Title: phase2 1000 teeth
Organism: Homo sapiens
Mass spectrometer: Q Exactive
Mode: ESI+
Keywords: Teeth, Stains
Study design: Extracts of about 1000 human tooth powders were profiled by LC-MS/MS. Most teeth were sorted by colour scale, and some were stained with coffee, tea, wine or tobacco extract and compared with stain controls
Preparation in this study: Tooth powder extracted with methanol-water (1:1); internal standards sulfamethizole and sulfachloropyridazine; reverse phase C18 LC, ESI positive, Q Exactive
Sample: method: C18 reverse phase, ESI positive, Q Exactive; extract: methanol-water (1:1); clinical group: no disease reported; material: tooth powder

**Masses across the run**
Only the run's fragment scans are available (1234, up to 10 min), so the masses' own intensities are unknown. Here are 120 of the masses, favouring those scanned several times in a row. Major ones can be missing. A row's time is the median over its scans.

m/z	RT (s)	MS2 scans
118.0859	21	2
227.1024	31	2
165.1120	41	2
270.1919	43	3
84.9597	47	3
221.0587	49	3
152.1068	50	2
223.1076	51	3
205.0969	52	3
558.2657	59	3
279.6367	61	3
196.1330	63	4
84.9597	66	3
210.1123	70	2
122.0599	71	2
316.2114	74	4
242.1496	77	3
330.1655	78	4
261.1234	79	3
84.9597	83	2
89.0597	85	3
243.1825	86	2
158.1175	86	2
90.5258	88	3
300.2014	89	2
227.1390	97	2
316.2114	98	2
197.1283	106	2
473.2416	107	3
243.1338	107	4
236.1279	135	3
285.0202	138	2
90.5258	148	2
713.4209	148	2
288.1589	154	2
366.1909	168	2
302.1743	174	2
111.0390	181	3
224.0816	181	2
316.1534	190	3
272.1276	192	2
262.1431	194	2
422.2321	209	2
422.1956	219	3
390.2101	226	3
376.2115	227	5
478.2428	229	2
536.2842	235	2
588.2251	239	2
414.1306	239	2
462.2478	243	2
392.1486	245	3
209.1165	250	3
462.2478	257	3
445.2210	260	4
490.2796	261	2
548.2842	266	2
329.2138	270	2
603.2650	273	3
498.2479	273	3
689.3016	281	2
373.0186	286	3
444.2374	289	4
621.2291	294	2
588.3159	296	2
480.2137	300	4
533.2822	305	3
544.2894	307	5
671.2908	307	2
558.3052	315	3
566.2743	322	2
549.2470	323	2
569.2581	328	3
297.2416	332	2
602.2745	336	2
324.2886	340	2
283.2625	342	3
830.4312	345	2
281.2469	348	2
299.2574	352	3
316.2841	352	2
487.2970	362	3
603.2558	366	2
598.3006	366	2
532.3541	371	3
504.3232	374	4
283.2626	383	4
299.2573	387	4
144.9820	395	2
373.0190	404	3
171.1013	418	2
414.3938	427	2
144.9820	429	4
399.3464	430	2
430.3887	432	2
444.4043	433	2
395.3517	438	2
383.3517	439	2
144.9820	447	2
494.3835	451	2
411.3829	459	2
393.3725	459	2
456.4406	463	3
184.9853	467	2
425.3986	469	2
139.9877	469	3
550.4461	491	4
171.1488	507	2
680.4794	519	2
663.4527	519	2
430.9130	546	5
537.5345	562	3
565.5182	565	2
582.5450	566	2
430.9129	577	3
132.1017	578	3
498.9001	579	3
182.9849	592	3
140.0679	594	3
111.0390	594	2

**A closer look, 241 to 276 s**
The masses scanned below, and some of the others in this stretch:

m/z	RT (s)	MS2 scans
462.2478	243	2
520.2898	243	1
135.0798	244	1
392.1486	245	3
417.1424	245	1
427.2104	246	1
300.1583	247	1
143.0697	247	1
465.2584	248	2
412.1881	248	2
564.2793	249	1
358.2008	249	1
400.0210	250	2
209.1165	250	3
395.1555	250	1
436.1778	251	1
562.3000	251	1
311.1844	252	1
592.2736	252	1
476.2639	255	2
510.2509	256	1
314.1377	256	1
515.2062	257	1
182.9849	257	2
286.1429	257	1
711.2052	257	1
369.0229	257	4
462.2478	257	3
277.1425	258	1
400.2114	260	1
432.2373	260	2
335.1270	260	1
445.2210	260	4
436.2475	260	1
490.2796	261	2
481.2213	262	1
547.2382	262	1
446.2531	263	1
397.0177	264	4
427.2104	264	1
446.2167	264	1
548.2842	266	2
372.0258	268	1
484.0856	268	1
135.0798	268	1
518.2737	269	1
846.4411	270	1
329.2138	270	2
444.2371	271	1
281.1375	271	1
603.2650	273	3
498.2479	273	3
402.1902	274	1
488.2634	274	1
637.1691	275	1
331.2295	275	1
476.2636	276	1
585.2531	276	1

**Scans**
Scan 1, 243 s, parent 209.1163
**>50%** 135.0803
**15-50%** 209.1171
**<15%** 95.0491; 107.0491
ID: Assigned ions: 135.0803 C9H11O+, 107.0491 C7H7O+. The ion is C12H17O3+.

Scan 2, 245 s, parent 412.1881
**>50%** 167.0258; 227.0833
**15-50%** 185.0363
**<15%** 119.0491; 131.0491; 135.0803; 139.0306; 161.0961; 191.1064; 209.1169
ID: Peaks explained: 227.0833 C12H16ClO2+, 185.0363 C9H10ClO2+, 167.0258 C9H8ClO+, 131.0491 C9H7O+. Ion C21H31ClNO5+, likely [M+NH4]+ of C21H27ClO5; structure open.
Chance of each structure for C21H27ClO5 [M+NH4]+:
- CC(C)(c1ccc(OCC(O)CO)cc1)c1ccc(OCC(O)CCl)cc1, p=0.21
- none of these, p=0.79

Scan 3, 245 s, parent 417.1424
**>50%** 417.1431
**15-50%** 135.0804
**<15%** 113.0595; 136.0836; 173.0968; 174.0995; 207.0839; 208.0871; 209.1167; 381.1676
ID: Appears at about the same time as scan 2, and the two masses fit one molecule, C21H27ClO5, as [M+NH4]+ there and [M+Na]+ here. Assigned product ions: 381.1676 C21H26NaO5+, 209.1167 C12H17O3+, 135.0804 C9H11O+. Best structure, with high confidence: CC(C)(c1ccc(OCC(O)CO)cc1)c1ccc(OCC(O)CCl)cc1 (C21H27ClO5, [M+Na]+).
Chance of each structure for C21H27ClO5 [M+Na]+:
- CC(C)(c1ccc(OCC(O)CO)cc1)c1ccc(OCC(O)CCl)cc1, p=0.95
- none of these, p=0.05

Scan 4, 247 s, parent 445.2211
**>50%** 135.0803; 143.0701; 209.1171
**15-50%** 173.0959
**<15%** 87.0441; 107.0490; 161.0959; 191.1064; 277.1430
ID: Fragment formulas: 209.1171 C12H17O3+, 173.0959 C12H13O+, 143.0701 C7H11O3+, 135.0803 C9H11O+. Ion C25H33O7+, likely [M+H]+ of C25H32O7; structure open.
Chance of each structure for C25H32O7 [M+H]+:
- C=C(C)C(=O)OCC(O)COc1ccc(C(C)(C)c2ccc(OCC(O)CO)cc2)cc1 (in silico), p=0.19
- CC=CC(=O)OCC(O)COc1ccc(C(C)(C)c2ccc(OCC(O)CO)cc2)cc1 (in silico), p=0.03
- none of these, p=0.78

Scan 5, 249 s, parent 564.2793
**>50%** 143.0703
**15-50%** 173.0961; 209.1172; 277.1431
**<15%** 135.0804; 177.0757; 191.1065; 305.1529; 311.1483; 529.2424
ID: Peaks explained: 277.1431 C16H21O4+, 173.0961 C12H13O+, 143.0703 C7H11O3+. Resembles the [M+NH4]+ spectrum of {(Propane-2,2-diyl)bis[(4,1-phenylene)oxy]-2-hydroxypropane-3,1-diyl} bis(2-methylprop-2-enoate) (C=C(C)C(=O)OCC(O)COc1ccc(C(C)(C)c2ccc(OCC(O)COC(=O)C(=C)C)cc2)cc1, m/z 530.2748); the precursor differs by +H2O2. Formula C29H38O10, [M+NH4]+. The link is tentative.

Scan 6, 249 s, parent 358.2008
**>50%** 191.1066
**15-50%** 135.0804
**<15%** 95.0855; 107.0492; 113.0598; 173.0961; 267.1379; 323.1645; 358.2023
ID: The ion is C21H28NO4+.

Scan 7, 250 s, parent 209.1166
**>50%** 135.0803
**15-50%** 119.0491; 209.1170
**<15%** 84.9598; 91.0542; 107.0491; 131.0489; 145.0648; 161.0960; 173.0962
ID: Assigned ions: 135.0803 C9H11O+, 119.0491 C8H7O+. The ion is C12H17O3+.

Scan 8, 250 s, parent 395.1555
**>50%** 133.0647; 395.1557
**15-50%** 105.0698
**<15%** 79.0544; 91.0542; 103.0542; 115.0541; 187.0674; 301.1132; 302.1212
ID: By mass alone: 115.0541 C9H7+, 105.0698 C8H9+, 91.0542 C7H7+. Formula candidates: C17H23N4O7+, score 0.55; C16H27O11+, score 0.34. If right, neutral C17H22N4O7, [M+H]+.

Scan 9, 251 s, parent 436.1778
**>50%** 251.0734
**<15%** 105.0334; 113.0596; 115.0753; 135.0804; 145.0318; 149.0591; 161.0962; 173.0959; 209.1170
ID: Formula candidates: C22H30NO6S+, score 0.79. Assuming C22H30NO6S+: fragment formulas: 251.0734 C13H15O3S+, 173.0959 C12H13O+, 135.0804 C9H11O+, 113.0596 C6H9O2+.

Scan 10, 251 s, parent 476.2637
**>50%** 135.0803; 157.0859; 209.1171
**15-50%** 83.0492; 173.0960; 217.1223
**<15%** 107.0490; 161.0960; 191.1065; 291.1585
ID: Ion C26H38NO7+, likely [M+NH4]+ of C26H34O7; structure open.

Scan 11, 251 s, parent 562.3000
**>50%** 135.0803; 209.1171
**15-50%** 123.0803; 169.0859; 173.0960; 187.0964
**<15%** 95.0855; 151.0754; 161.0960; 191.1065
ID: Formula candidates: C30H44NO9+, score 0.86. Assuming C30H44NO9+: peaks explained: 209.1171 C12H17O3+, 135.0803 C9H11O+.

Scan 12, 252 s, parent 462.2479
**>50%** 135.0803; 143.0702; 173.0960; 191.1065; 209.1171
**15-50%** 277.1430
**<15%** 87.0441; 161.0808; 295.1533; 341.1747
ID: Appears at about the same time as scan 4, and the two masses fit one molecule, C25H32O7, as [M+H]+ there and [M+NH4]+ here. The ion is then C25H36NO7+.
Chance of each structure for C25H32O7 [M+NH4]+:
- C=C(C)C(=O)OCC(O)COc1ccc(C(C)(C)c2ccc(OCC(O)CO)cc2)cc1 (in silico), p=0.23
- none of these, p=0.77

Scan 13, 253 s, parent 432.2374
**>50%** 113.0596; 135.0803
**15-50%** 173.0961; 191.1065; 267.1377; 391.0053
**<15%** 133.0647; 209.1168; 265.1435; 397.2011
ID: Assigned product ions: 267.1377 C18H19O2+, 135.0803 C9H11O+, 113.0596 C6H9O2+. Ion C24H34NO6+, likely [M+NH4]+ of C24H30O6; structure open. Likely class: Benzene and substituted derivatives.

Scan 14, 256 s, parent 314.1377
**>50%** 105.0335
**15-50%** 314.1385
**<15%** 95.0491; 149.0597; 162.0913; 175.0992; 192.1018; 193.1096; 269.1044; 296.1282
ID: Best ion formula, uncertain: C18H20NO4+.

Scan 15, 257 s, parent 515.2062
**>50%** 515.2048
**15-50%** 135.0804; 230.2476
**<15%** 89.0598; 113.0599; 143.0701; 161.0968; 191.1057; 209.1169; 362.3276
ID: By mass alone: 143.0701 C7H11O3+, 135.0804 C9H11O+, 113.0599 C6H9O2+, 89.0598 C4H9O2+.

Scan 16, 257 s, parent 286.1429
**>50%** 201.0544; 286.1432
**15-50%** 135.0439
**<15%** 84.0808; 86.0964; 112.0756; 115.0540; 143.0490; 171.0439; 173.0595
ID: Putatively Piperine (C17H19NO3, [M+H]+): C1CCN(C(=O)C=CC=Cc2ccc3c(c2)OCO3)CC1

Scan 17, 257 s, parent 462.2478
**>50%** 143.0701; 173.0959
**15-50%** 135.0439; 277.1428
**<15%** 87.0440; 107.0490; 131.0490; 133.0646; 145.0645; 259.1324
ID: Elutes with scan 4, and together they fit one molecule, C25H32O7, as [M+H]+ there and [M+NH4]+ here. That would make the ion C25H36NO7+.
Chance of each structure for C25H32O7 [M+NH4]+:
- C=C(C)C(=O)OCC(O)COc1ccc(C(C)(C)c2ccc(OCC(O)CO)cc2)cc1 (in silico), p=0.22
- none of these, p=0.78

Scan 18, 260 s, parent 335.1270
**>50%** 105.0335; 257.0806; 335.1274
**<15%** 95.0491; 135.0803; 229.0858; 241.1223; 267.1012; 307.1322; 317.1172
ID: The ion is C21H19O4+.

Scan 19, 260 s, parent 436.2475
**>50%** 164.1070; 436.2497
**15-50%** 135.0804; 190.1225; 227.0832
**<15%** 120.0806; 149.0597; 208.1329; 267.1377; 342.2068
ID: Ion C27H34NO4+, likely [M+H]+ of C27H33NO4; structure open.

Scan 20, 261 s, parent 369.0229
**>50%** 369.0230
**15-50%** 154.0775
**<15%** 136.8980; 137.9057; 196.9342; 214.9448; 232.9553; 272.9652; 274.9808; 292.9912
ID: Reads as inorganic or metal-containing ion.

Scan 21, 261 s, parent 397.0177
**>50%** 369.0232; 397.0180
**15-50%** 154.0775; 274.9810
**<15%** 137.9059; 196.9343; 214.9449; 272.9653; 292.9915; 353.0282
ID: Losses from the precursor: CO to 369.0232, CO2 to 353.0282. Formula candidates: C19H14BrN2O3+, score 0.33.

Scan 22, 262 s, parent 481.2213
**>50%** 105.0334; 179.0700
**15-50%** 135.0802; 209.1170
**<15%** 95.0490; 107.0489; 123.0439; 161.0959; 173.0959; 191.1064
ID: Best ion formula, uncertain: C26H34NaO7+. Another ion of the same compound would help confirm this.

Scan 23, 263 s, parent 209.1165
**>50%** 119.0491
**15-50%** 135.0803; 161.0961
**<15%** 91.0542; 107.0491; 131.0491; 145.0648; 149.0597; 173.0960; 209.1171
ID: Fragment formulas: 161.0961 C11H13O+, 135.0803 C9H11O+, 119.0491 C8H7O+. The ion is C12H17O3+.

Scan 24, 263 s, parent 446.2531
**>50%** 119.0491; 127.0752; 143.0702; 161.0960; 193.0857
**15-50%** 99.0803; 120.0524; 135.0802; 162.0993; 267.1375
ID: Ion C25H36NO6+, likely [M+NH4]+ of C25H32O6; structure open. Likely class: Benzene and substituted derivatives.
Chance of each structure for C25H32O6 [M+NH4]+:
- C=C(C)C(=O)OCC(O)COc1ccc(C(C)(C)c2ccc(OCC(C)O)cc2)cc1 (in silico), p=0.07
- C=C(C)C(=O)OCC(O)COc1ccc(C(C)(C)c2ccc(OCOCC)cc2)cc1, p=0.05
- none of these, p=0.88

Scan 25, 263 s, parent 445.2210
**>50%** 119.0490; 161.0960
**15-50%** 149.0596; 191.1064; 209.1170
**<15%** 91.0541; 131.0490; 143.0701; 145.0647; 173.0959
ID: Ion C25H33O7+, likely [M+H]+ of C25H32O7; structure open.
Chance of each structure for C25H32O7 [M+H]+:
- C=C(C)C(=O)OCC(O)COc1ccc(C(C)(C)c2ccc(OCC(O)CO)cc2)cc1 (in silico), p=0.11
- CC(C)(c1ccc(OCC(O)COCOCC2CO2)cc1)c1ccc(OCC2CO2)cc1, p=0.07
- C=CC(=O)OCC(O)COc1ccc(C(C)(C)c2ccc(OCC(O)COC)cc2)cc1, p=0.03
- none of these, p=0.79

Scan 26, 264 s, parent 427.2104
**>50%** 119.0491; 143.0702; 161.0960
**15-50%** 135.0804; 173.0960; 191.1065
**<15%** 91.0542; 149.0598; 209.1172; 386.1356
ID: This mass peaks at the same time as that of scan 4, and together they fit one molecule, C25H32O7, as [M+H]+ there and [M+H-H2O]+ here. So this ion is probably C25H31O6+.

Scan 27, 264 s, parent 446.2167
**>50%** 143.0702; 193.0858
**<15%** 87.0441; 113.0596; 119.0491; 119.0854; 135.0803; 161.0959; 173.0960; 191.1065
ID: Ion C24H32NO7+, likely [M+NH4]+ of C24H28O7; structure open.
Chance of each structure for C24H28O7 [M+NH4]+:
- C=C(C)C(=O)OCC(O)COc1ccc(C(C)(C)c2ccc(OCC(=O)O)cc2)cc1 (in silico), p=0.14
- none of these, p=0.86

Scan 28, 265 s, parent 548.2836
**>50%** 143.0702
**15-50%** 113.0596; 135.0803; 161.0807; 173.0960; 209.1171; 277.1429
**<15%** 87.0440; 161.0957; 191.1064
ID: Assigned product ions: 209.1171 C12H17O3+, 173.0960 C12H13O+, 143.0702 C7H11O3+. Level 3: related to the [M+NH4]+ ion of {(Propane-2,2-diyl)bis[(4,1-phenylene)oxy]-2-hydroxypropane-3,1-diyl} bis(2-methylprop-2-enoate), C=C(C)C(=O)OCC(O)COc1ccc(C(C)(C)c2ccc(OCC(O)COC(=O)C(=C)C)cc2)cc1, with +H2O (+18.0106 Da). Ion formula C29H42NO9+. Treat the relationship as a lead only.

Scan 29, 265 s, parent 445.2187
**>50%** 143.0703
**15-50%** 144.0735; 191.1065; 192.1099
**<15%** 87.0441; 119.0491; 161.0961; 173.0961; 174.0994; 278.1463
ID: Assigned ions: 191.1065 C12H15O2+, 143.0703 C7H11O3+. Ion C25H33O7+, likely [M+H]+ of C25H32O7; structure open.
Chance of each structure for C25H32O7 [M+H]+:
- C=C(C)C(=O)OCC(O)COc1ccc(C(C)(C)c2ccc(OCC(O)CO)cc2)cc1 (in silico), p=0.12
- none of these, p=0.88

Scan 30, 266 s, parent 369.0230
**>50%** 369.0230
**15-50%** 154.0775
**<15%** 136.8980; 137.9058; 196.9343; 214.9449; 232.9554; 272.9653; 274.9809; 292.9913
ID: Reads as inorganic or metal-containing ion.

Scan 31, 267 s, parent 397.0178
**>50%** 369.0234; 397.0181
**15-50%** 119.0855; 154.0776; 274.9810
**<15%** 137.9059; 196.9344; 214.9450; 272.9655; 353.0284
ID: Losses from the precursor: CO to 369.0234, CO2 to 353.0284. By mass alone: 119.0855 C9H11+. Formula candidates: C19H14BrN2O3+, score 0.32.

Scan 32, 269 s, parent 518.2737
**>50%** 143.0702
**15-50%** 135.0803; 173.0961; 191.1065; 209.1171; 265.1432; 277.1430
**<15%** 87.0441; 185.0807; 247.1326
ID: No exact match. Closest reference: {(Propane-2,2-diyl)bis[(4,1-phenylene)oxy]-2-hydroxypropane-3,1-diyl} bis(2-methylprop-2-enoate), C=C(C)C(=O)OCC(O)COc1ccc(C(C)(C)c2ccc(OCC(O)COC(=O)C(=C)C)cc2)cc1 ([M+NH4]+ 530.2748), shifted by -12.0000 (-C). Ion C28H40NO8+, neutral C28H36O8. The link is tentative.

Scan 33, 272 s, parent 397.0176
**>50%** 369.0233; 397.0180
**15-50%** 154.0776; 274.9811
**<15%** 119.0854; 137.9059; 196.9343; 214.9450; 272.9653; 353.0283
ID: Losses from the precursor: CO to 369.0233, CO2 to 353.0283. Formula candidates: C19H14BrN2O3+, score 0.31.

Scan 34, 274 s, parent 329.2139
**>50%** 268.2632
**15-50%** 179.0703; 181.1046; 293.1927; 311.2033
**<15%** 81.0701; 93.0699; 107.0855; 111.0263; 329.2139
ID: Losses from the precursor: H2O to 311.2033, 2 H2O to 293.1927. Best ion formula, uncertain: C18H33O3S+. A better scan would help confirm this.

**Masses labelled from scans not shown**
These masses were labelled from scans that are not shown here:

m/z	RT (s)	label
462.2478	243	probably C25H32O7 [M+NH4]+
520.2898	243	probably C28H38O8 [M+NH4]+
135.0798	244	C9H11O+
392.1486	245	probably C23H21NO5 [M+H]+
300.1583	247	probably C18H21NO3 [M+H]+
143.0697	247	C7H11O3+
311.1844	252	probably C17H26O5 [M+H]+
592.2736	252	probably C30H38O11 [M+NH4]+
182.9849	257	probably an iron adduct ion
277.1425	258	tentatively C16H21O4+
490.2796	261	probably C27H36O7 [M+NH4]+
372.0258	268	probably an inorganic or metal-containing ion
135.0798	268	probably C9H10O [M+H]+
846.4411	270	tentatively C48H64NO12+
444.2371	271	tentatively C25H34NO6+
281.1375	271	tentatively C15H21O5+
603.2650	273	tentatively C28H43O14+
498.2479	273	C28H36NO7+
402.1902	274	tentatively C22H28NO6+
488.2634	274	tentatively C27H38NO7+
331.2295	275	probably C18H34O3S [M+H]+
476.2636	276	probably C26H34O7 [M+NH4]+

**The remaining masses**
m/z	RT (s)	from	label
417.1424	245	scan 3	CC(C)(c1ccc(OCC(O)CO)cc1)c1ccc(OCC(O)CCl)cc1, C21H27ClO5 [M+Na]+
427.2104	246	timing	probably [M+H-H2O]+ of the molecule that gives 462.2478 (C25H32O7)
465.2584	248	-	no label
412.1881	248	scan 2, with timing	probably [M+NH4]+ of the molecule that gives 417.1424 (CC(C)(c1ccc(OCC(O)CO)cc1)c1ccc(OCC(O)CCl)cc1)
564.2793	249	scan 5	probably C29H38O10 [M+NH4]+
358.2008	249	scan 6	C21H28NO4+
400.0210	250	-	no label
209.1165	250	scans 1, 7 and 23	C12H17O3+
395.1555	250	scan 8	no label
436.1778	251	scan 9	no label
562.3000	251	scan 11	no label
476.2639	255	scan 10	probably C26H34O7 [M+NH4]+
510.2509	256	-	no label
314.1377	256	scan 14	tentatively C18H20NO4+
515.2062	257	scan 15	no label
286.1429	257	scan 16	putatively Piperine, C17H19NO3 [M+H]+
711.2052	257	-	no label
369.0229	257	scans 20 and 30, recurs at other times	probably an inorganic or metal-containing ion (perhaps background, or a peak's tail)
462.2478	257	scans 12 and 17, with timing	probably [M+NH4]+ of the molecule that gives 445.2210 (C25H32O7)
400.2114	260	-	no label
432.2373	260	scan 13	probably C24H30O6 [M+NH4]+
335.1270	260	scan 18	C21H19O4+
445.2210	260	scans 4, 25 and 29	probably C25H32O7 [M+H]+
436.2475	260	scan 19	probably C27H33NO4 [M+H]+
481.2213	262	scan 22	tentatively C26H34NaO7+
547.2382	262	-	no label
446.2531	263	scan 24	probably C25H32O6 [M+NH4]+
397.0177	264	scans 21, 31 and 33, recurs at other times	no label (perhaps background, or a peak's tail)
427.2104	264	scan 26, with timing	probably [M+H-H2O]+ of the molecule that gives 445.2210 (C25H32O7)
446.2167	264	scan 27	probably C24H28O7 [M+NH4]+
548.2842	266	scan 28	C29H42NO9+
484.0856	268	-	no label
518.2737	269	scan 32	probably C28H36O8 [M+NH4]+
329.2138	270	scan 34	tentatively C18H33O3S+
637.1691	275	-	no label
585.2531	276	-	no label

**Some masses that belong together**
- At 243 s, 2 masses probably come from one molecule, C25H32O7: 462.2478 [M+NH4]+ and 427.2104 [M+H-H2O]+.
- At 245 s, 2 masses probably come from one molecule, CC(C)(c1ccc(OCC(O)CO)cc1)c1ccc(OCC(O)CCl)cc1 (C21H27ClO5): 417.1424 [M+Na]+ and 412.1881 [M+NH4]+.
- At 260 s, 3 masses probably come from one molecule, C25H32O7: 445.2210 [M+H]+, 462.2478 [M+NH4]+ and 427.2104 [M+H-H2O]+.